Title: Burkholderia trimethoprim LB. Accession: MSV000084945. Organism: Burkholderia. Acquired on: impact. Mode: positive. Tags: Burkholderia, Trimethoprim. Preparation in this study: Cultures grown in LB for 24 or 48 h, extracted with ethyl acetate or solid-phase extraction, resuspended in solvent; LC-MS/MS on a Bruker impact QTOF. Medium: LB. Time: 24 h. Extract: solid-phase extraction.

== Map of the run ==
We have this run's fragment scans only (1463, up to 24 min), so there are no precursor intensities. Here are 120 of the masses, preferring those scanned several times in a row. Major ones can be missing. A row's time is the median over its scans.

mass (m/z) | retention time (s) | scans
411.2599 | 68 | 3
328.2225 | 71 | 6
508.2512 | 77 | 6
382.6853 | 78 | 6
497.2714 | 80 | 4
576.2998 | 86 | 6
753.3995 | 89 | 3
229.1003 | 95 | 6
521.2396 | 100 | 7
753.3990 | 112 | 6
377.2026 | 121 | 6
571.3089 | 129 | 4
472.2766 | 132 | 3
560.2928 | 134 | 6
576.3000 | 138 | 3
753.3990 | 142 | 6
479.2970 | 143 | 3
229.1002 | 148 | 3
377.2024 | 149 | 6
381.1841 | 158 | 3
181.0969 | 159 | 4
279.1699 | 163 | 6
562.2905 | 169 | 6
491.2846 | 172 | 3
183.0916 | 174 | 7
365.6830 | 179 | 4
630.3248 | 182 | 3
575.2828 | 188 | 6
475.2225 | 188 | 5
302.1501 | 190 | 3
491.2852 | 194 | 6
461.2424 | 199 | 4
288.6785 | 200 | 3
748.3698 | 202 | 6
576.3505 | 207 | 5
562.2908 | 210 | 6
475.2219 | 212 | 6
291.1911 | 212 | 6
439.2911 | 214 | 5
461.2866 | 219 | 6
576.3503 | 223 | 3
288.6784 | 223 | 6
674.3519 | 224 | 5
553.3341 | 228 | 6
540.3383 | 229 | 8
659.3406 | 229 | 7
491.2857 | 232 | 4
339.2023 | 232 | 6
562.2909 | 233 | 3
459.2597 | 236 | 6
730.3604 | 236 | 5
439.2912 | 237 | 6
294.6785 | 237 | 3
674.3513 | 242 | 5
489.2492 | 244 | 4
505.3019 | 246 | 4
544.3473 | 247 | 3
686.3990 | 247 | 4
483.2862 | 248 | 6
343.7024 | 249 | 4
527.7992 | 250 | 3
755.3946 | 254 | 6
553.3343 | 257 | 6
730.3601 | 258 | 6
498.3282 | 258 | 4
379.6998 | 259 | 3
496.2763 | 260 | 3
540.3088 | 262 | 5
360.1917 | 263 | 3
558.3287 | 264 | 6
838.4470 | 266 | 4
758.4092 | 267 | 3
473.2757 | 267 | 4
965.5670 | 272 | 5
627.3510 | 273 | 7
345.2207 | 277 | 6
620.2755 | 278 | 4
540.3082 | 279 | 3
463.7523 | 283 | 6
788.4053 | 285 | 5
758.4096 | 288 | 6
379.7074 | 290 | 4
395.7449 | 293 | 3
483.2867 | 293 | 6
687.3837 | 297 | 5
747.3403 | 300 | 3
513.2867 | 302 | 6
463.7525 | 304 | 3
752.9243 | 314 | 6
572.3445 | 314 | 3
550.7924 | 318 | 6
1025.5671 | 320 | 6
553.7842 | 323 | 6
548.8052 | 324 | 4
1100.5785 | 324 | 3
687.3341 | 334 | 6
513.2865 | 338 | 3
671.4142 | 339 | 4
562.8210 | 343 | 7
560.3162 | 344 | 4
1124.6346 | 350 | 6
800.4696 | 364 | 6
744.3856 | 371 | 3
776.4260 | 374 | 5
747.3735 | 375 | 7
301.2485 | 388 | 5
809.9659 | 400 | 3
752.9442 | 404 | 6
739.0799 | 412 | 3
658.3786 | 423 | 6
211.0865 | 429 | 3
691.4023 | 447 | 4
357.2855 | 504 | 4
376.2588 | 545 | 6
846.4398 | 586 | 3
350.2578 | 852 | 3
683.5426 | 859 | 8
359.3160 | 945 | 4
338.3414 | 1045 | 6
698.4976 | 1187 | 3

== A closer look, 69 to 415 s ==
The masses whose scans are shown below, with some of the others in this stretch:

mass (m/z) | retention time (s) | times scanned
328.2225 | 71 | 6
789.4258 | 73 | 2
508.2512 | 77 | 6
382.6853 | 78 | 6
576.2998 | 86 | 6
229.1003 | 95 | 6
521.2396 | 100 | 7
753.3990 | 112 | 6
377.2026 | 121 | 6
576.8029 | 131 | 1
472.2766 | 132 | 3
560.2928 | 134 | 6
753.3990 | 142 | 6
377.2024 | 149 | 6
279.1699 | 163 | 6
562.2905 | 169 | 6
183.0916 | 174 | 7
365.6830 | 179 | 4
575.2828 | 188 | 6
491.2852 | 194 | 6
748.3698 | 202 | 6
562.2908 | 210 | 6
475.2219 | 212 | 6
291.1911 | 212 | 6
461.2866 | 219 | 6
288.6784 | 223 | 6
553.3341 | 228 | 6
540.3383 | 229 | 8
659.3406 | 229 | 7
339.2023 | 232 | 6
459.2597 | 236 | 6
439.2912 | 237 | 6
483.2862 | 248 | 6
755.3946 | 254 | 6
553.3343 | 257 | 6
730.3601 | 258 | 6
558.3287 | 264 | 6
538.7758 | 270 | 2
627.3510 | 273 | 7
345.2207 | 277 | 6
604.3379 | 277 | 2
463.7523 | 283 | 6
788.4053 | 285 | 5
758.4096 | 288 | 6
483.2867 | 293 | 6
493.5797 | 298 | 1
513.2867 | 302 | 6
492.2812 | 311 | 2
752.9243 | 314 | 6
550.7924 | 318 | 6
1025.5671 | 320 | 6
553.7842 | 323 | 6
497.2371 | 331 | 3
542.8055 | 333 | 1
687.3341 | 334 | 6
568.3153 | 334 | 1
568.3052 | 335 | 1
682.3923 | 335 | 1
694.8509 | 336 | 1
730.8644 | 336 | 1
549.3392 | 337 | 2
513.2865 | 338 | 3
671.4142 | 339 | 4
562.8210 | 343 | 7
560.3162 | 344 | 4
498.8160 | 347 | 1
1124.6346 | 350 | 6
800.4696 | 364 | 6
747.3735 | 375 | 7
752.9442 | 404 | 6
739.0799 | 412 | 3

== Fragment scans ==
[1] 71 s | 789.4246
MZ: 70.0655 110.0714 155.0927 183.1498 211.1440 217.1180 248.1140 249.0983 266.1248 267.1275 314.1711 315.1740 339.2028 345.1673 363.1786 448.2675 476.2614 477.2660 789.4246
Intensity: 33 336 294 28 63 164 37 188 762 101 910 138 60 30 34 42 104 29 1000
Tentative composition C36H57N10O10+. Confidence 0.68.
Ranked candidates for C36H56N10O10 [M+H]+: CC(C)CC(NC(=O)C1CCCN1C(=O)C(CCC(N)=O)NC(=O)C(N)Cc1cnc[nH]1)C(=O)N1CCCC1C(=O)N1CCCC1C(=O)NC(C(=O)O)C(C)O (in silico): 0.08; CCC(C)C(NC(=O)C1CCCN1C(=O)C(CCC(N)=O)NC(=O)C(N)Cc1cnc[nH]1)C(=O)N1CCCC1C(=O)N1CCCC1C(=O)NC(C(=O)O)C(C)O (in silico): 0.03; other: 0.89

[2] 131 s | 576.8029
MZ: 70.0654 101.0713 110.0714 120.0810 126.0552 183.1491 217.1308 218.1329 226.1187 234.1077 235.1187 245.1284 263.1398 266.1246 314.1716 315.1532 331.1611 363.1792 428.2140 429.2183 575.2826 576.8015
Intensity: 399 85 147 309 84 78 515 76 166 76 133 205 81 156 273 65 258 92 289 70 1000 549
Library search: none. No confident formula. Low-mass fragments fit 126.0552 C6H8NO2+, 120.0810 C8H10N+, 110.0714 C5H8N3+, 101.0713 C4H9N2O+, 70.0654 C4H8N+. Commonly read as 120.0810 (phenylalanine immonium), 70.0654 (proline immonium), though other structures fit.

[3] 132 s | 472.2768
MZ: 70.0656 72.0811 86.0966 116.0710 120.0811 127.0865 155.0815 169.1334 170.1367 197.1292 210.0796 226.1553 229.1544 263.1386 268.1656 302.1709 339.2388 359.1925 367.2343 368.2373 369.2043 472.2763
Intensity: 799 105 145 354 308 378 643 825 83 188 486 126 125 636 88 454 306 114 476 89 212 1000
C21H38N5O7+; most likely C21H37N5O7 as [M+H]+. No structure assigned. Confidence 0.71.
Ranked candidates for C21H37N5O7 [M+H]+: CC(C)CC(N)C(=O)NCC(=O)N1CCCC1C(=O)NC(C(=O)NC(CO)C(=O)O)C(C)C (in silico): 0.07; CCC(C)C(N)C(=O)NCC(=O)N1CCCC1C(=O)NC(C(=O)NC(CO)C(=O)O)C(C)C (in silico): 0.05; other: 0.88

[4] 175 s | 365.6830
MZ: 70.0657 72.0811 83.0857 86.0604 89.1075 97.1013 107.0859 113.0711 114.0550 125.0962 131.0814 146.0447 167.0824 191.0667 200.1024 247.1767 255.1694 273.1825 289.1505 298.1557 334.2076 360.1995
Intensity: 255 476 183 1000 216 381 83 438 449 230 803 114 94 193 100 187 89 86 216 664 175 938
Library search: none. No confident formula. Low-mass fragments fit 131.0814 C5H11N2O2+, 114.0550 C5H8NO2+, 113.0711 C5H9N2O+, 86.0604 C4H8NO+, 72.0811 C4H10N+.

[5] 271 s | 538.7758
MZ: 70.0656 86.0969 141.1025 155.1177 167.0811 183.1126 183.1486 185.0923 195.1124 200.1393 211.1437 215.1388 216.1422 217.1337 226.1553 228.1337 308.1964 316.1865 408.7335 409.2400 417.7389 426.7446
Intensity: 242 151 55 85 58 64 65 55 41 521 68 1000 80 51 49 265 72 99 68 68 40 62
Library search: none. No confident formula. Low-mass fragments fit 141.1025 C7H13N2O+, 86.0969 C5H12N+, 70.0656 C4H8N+. Commonly read as 86.0969 (leucine or isoleucine immonium), 70.0656 (proline immonium), though other structures fit.

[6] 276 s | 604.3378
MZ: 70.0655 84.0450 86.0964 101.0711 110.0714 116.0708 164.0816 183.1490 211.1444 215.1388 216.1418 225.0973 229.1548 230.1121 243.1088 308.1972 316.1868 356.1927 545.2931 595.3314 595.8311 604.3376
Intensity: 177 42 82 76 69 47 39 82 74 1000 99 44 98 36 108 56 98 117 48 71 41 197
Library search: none. No confident formula. Low-mass fragments fit 110.0714 C5H8N3+, 101.0711 C4H9N2O+, 86.0964 C5H12N+, 70.0655 C4H8N+. Commonly read as 70.0655 (proline immonium), though other structures fit.

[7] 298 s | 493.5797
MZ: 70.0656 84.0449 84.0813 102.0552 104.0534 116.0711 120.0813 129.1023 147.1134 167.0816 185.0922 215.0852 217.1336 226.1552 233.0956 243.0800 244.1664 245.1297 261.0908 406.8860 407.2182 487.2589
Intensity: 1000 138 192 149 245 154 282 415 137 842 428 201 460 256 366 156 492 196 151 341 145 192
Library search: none. No confident formula. Low-mass fragments fit 167.0816 C8H11N2O2+, 129.1023 C6H13N2O+, 120.0813 C8H10N+, 84.0813 C5H10N+, 70.0656 C4H8N+. Commonly read as 120.0813 (phenylalanine immonium), 84.0813 (lysine or pipecolate immonium), 70.0656 (proline immonium), though other structures fit.

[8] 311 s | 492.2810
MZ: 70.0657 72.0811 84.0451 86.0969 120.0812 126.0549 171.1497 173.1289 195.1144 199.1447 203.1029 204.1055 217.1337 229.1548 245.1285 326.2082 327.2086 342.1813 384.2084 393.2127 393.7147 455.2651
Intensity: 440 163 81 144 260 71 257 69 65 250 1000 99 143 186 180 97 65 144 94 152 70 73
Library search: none. Ranked ion formulas (unconfirmed): C24H38N5O6+ 0.14. Low-mass fragments fit 171.1497 C9H19N2O+, 120.0812 C8H10N+, 86.0969 C5H12N+, 72.0811 C4H10N+, 70.0657 C4H8N+. Commonly read as 120.0812 (phenylalanine immonium), 70.0657 (proline immonium), though other structures fit.

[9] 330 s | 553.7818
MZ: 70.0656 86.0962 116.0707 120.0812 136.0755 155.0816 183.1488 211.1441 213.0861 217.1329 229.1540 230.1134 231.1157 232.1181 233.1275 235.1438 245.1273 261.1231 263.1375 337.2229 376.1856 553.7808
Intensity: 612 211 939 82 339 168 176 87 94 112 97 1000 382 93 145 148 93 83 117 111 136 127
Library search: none. No confident formula. Low-mass fragments fit 155.0816 C7H11N2O2+, 120.0812 C8H10N+, 116.0707 C5H10NO2+, 86.0962 C5H12N+, 70.0656 C4H8N+. Commonly read as 86.0962 (leucine or isoleucine immonium), 70.0656 (proline immonium), though other structures fit.

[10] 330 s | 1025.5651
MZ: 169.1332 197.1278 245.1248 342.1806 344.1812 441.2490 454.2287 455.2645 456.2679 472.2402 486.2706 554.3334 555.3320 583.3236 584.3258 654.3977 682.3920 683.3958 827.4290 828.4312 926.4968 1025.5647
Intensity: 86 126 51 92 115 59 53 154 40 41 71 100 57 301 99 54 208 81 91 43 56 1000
Tentative composition C50H77N10O13+. Confidence 0.52.

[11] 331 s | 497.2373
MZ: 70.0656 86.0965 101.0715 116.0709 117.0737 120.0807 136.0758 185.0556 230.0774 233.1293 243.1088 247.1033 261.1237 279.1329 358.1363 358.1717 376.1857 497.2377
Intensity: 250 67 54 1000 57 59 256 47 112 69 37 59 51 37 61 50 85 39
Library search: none. No confident formula. Low-mass fragments fit 136.0758 C8H10NO+, 120.0807 C8H10N+, 116.0709 C5H10NO2+, 86.0965 C5H12N+, 70.0656 C4H8N+. Commonly read as 136.0758 (tyrosine immonium), 70.0656 (proline immonium), though other structures fit.

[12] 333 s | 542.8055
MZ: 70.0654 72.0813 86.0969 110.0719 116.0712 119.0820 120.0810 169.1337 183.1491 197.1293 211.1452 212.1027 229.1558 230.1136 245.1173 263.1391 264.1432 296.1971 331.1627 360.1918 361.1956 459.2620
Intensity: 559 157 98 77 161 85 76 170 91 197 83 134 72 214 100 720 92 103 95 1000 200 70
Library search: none. No confident formula. Low-mass fragments fit 169.1337 C9H17N2O+, 116.0712 C5H10NO2+, 86.0969 C5H12N+, 72.0813 C4H10N+, 70.0654 C4H8N+. Commonly read as 70.0654 (proline immonium), though other structures fit.

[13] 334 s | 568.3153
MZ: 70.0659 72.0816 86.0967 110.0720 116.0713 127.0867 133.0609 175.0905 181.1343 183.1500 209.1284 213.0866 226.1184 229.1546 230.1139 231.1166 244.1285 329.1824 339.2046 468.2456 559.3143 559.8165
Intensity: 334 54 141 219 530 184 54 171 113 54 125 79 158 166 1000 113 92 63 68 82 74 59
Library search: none. No confident formula. Low-mass fragments fit 127.0867 C6H11N2O+, 116.0713 C5H10NO2+, 86.0967 C5H12N+, 70.0659 C4H8N+. Commonly read as 70.0659 (proline immonium), though other structures fit.

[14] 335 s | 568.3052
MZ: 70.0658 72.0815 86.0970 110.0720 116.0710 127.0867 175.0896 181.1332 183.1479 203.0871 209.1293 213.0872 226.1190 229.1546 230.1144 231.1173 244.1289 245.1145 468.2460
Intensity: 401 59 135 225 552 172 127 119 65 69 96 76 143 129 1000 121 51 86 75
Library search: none. Ranked ion formulas (unconfirmed): C28H46N3O7S+ 0.09. Low-mass fragments fit 127.0867 C6H11N2O+, 116.0710 C5H10NO2+, 86.0970 C5H12N+, 72.0815 C4H10N+, 70.0658 C4H8N+. Commonly read as 70.0658 (proline immonium), though other structures fit.

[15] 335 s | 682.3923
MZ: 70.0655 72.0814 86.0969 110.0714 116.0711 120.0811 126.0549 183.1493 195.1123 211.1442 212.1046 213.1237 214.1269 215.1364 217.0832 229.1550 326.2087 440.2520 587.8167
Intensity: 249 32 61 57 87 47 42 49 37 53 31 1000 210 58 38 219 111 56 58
Tentative composition C35H52N7O7+. Another ion of the same compound would help confirm this. Confidence 0.50.

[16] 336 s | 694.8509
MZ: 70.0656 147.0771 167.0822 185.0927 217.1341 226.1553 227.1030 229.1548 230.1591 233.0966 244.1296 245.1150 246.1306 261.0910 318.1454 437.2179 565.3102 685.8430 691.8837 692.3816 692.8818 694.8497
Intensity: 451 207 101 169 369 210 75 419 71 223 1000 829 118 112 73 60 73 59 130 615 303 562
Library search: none. No confident formula. Low-mass fragments fit 70.0656 C4H8N+. Commonly read as 70.0656 (proline immonium), though other structures fit.

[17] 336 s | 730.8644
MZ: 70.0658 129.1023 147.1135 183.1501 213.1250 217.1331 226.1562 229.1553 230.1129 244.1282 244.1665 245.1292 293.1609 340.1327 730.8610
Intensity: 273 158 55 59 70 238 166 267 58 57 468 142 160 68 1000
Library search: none. No confident formula. Low-mass fragments fit 129.1023 C6H13N2O+, 70.0658 C4H8N+. Commonly read as 70.0658 (proline immonium), though other structures fit.

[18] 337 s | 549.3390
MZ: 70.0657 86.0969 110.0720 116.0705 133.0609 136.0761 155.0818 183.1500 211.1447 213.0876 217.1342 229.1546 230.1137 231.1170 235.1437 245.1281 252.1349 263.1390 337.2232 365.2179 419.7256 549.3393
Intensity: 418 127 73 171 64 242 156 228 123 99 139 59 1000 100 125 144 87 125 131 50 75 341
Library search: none. No confident formula. Low-mass fragments fit 155.0818 C7H11N2O2+, 136.0761 C8H10NO+, 116.0705 C5H10NO2+, 86.0969 C5H12N+, 70.0657 C4H8N+. Commonly read as 136.0761 (tyrosine immonium), 70.0657 (proline immonium), though other structures fit.

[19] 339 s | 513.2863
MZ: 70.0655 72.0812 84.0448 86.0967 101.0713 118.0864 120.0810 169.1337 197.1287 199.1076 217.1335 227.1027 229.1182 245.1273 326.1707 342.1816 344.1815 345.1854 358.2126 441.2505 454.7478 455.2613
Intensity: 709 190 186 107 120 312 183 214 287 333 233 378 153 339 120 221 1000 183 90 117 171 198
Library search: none. No confident formula. Low-mass fragments fit 169.1337 C9H17N2O+, 118.0864 C5H12NO2+, 84.0448 C4H6NO+, 72.0812 C4H10N+, 70.0655 C4H8N+. Commonly read as 84.0448 (glutamate or glutamine fragment), 70.0655 (proline immonium), though other structures fit.

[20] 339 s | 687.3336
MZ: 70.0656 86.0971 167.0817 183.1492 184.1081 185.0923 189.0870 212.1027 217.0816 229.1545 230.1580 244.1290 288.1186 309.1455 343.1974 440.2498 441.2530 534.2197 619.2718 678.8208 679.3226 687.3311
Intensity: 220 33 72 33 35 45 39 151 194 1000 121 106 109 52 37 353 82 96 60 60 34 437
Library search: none. No confident formula. Low-mass fragments fit 167.0817 C8H11N2O2+, 70.0656 C4H8N+. Commonly read as 70.0656 (proline immonium), though other structures fit.

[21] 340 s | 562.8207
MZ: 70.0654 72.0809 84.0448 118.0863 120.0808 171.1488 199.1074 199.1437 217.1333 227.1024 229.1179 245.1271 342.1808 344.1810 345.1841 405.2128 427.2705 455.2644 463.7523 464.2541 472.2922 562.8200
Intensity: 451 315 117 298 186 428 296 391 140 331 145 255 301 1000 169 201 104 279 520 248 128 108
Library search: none. No confident formula. Low-mass fragments fit 120.0808 C8H10N+, 118.0863 C5H12NO2+, 84.0448 C4H6NO+, 72.0809 C4H10N+, 70.0654 C4H8N+. Commonly read as 120.0808 (phenylalanine immonium), 70.0654 (proline immonium), though other structures fit.

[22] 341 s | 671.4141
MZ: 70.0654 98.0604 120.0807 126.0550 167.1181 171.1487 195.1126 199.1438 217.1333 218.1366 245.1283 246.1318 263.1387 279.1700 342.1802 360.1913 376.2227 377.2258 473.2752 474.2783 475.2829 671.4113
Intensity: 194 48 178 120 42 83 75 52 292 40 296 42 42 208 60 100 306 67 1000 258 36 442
[M+H]+ of C35H54N6O7; a weak lead is CC(C)CC(NC(=O)C(Cc1ccccc1)NC(=O)C1CCCN1C(=O)C1CCCN1C(=O)C(NC(=O)C(N)C(C)C)C(C)C)C(=O)O or something close to it. Confidence 0.58. Class: Polypeptides.

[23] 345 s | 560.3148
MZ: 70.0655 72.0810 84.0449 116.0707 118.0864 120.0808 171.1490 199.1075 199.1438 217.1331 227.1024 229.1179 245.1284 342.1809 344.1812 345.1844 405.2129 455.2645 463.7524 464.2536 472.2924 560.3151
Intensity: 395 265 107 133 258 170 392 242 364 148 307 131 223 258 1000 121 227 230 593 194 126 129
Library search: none. No confident formula. Low-mass fragments fit 120.0808 C8H10N+, 118.0864 C5H12NO2+, 116.0707 C5H10NO2+, 72.0810 C4H10N+, 70.0655 C4H8N+. Commonly read as 120.0808 (phenylalanine immonium), 70.0655 (proline immonium), though other structures fit.

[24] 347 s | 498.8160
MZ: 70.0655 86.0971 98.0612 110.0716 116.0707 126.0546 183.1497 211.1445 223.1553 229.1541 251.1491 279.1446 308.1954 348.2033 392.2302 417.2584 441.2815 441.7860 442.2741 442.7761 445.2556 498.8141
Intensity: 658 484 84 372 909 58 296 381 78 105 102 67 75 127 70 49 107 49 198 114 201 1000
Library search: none. No confident formula. Low-mass fragments fit 116.0707 C5H10NO2+, 86.0971 C5H12N+, 70.0655 C4H8N+. Commonly read as 86.0971 (leucine or isoleucine immonium), 70.0655 (proline immonium), though other structures fit.

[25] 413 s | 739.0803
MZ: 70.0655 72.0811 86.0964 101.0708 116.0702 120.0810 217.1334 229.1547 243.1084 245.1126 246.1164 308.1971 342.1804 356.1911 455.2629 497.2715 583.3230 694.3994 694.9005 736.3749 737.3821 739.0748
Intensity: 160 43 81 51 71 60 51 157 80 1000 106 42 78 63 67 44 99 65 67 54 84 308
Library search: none. No confident formula. Low-mass fragments fit 120.0810 C8H10N+, 116.0702 C5H10NO2+, 101.0708 C4H9N2O+, 86.0964 C5H12N+, 70.0655 C4H8N+. Commonly read as 70.0655 (proline immonium), though other structures fit.

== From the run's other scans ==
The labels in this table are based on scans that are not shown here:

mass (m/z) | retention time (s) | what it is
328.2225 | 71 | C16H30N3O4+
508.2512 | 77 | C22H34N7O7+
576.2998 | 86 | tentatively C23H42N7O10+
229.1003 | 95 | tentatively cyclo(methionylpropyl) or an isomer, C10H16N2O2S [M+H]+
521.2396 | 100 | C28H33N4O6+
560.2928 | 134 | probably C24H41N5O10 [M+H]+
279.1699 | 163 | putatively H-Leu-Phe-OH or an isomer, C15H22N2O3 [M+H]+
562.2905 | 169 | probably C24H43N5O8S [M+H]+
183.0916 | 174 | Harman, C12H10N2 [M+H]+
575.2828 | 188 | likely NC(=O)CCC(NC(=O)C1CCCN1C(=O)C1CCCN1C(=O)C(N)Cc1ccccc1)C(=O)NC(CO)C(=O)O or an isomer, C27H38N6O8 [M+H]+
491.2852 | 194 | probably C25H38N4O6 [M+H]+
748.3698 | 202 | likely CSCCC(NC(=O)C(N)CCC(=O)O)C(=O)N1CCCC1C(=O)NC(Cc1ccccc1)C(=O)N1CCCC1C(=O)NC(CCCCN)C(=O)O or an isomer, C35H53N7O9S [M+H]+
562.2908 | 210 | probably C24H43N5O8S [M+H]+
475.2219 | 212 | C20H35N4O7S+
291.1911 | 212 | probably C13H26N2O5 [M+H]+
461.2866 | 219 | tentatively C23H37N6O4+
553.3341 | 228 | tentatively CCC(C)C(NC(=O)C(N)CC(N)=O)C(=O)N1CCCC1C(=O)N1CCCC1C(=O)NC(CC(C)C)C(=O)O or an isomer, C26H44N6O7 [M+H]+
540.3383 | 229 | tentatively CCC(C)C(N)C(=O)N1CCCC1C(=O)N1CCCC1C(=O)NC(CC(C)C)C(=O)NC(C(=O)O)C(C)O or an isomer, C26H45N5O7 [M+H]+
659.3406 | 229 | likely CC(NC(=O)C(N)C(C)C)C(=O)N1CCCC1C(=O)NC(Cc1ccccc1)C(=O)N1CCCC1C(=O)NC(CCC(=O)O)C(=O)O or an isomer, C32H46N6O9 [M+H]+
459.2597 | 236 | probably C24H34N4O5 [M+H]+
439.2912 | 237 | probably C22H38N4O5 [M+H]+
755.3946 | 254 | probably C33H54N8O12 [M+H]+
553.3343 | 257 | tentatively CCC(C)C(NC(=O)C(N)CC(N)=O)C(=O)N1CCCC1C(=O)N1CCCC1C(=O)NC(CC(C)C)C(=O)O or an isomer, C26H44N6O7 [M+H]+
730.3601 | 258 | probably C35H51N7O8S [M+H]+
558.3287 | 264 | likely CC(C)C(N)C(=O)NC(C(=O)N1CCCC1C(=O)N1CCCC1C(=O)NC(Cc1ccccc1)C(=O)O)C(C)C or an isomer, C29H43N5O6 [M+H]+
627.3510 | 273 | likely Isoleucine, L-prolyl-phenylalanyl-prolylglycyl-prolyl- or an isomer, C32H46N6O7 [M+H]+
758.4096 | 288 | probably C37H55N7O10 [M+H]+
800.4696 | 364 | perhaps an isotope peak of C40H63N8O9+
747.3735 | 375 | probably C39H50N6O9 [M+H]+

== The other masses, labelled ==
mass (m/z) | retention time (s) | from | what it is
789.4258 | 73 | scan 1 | tentatively C36H57N10O10+
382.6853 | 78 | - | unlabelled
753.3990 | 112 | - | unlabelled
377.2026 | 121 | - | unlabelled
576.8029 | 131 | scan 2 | unlabelled
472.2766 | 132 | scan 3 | probably C21H37N5O7 [M+H]+
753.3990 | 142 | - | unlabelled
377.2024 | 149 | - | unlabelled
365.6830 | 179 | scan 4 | unlabelled
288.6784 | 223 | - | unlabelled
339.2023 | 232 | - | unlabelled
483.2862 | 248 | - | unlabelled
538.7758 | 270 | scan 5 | unlabelled
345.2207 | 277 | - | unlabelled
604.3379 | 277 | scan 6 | unlabelled
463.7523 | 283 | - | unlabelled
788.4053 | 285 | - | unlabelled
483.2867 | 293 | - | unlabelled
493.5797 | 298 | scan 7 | unlabelled
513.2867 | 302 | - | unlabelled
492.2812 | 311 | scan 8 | unlabelled
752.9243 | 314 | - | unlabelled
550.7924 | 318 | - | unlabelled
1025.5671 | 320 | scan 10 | tentatively C50H77N10O13+
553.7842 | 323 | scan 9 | unlabelled
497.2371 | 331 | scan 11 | unlabelled
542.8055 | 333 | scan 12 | unlabelled
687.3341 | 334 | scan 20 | unlabelled
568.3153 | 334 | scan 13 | unlabelled
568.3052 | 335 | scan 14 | unlabelled
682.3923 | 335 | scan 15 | tentatively C35H52N7O7+
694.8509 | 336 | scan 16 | unlabelled
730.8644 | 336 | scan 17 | unlabelled
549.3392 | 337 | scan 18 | unlabelled
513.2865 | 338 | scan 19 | unlabelled
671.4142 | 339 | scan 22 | tentatively CC(C)CC(NC(=O)C(Cc1ccccc1)NC(=O)C1CCCN1C(=O)C1CCCN1C(=O)C(NC(=O)C(N)C(C)C)C(C)C)C(=O)O or an isomer, C35H54N6O7 [M+H]+
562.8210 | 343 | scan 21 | unlabelled
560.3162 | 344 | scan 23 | unlabelled
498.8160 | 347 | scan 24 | unlabelled
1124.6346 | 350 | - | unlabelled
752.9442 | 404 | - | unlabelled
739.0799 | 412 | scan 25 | unlabelled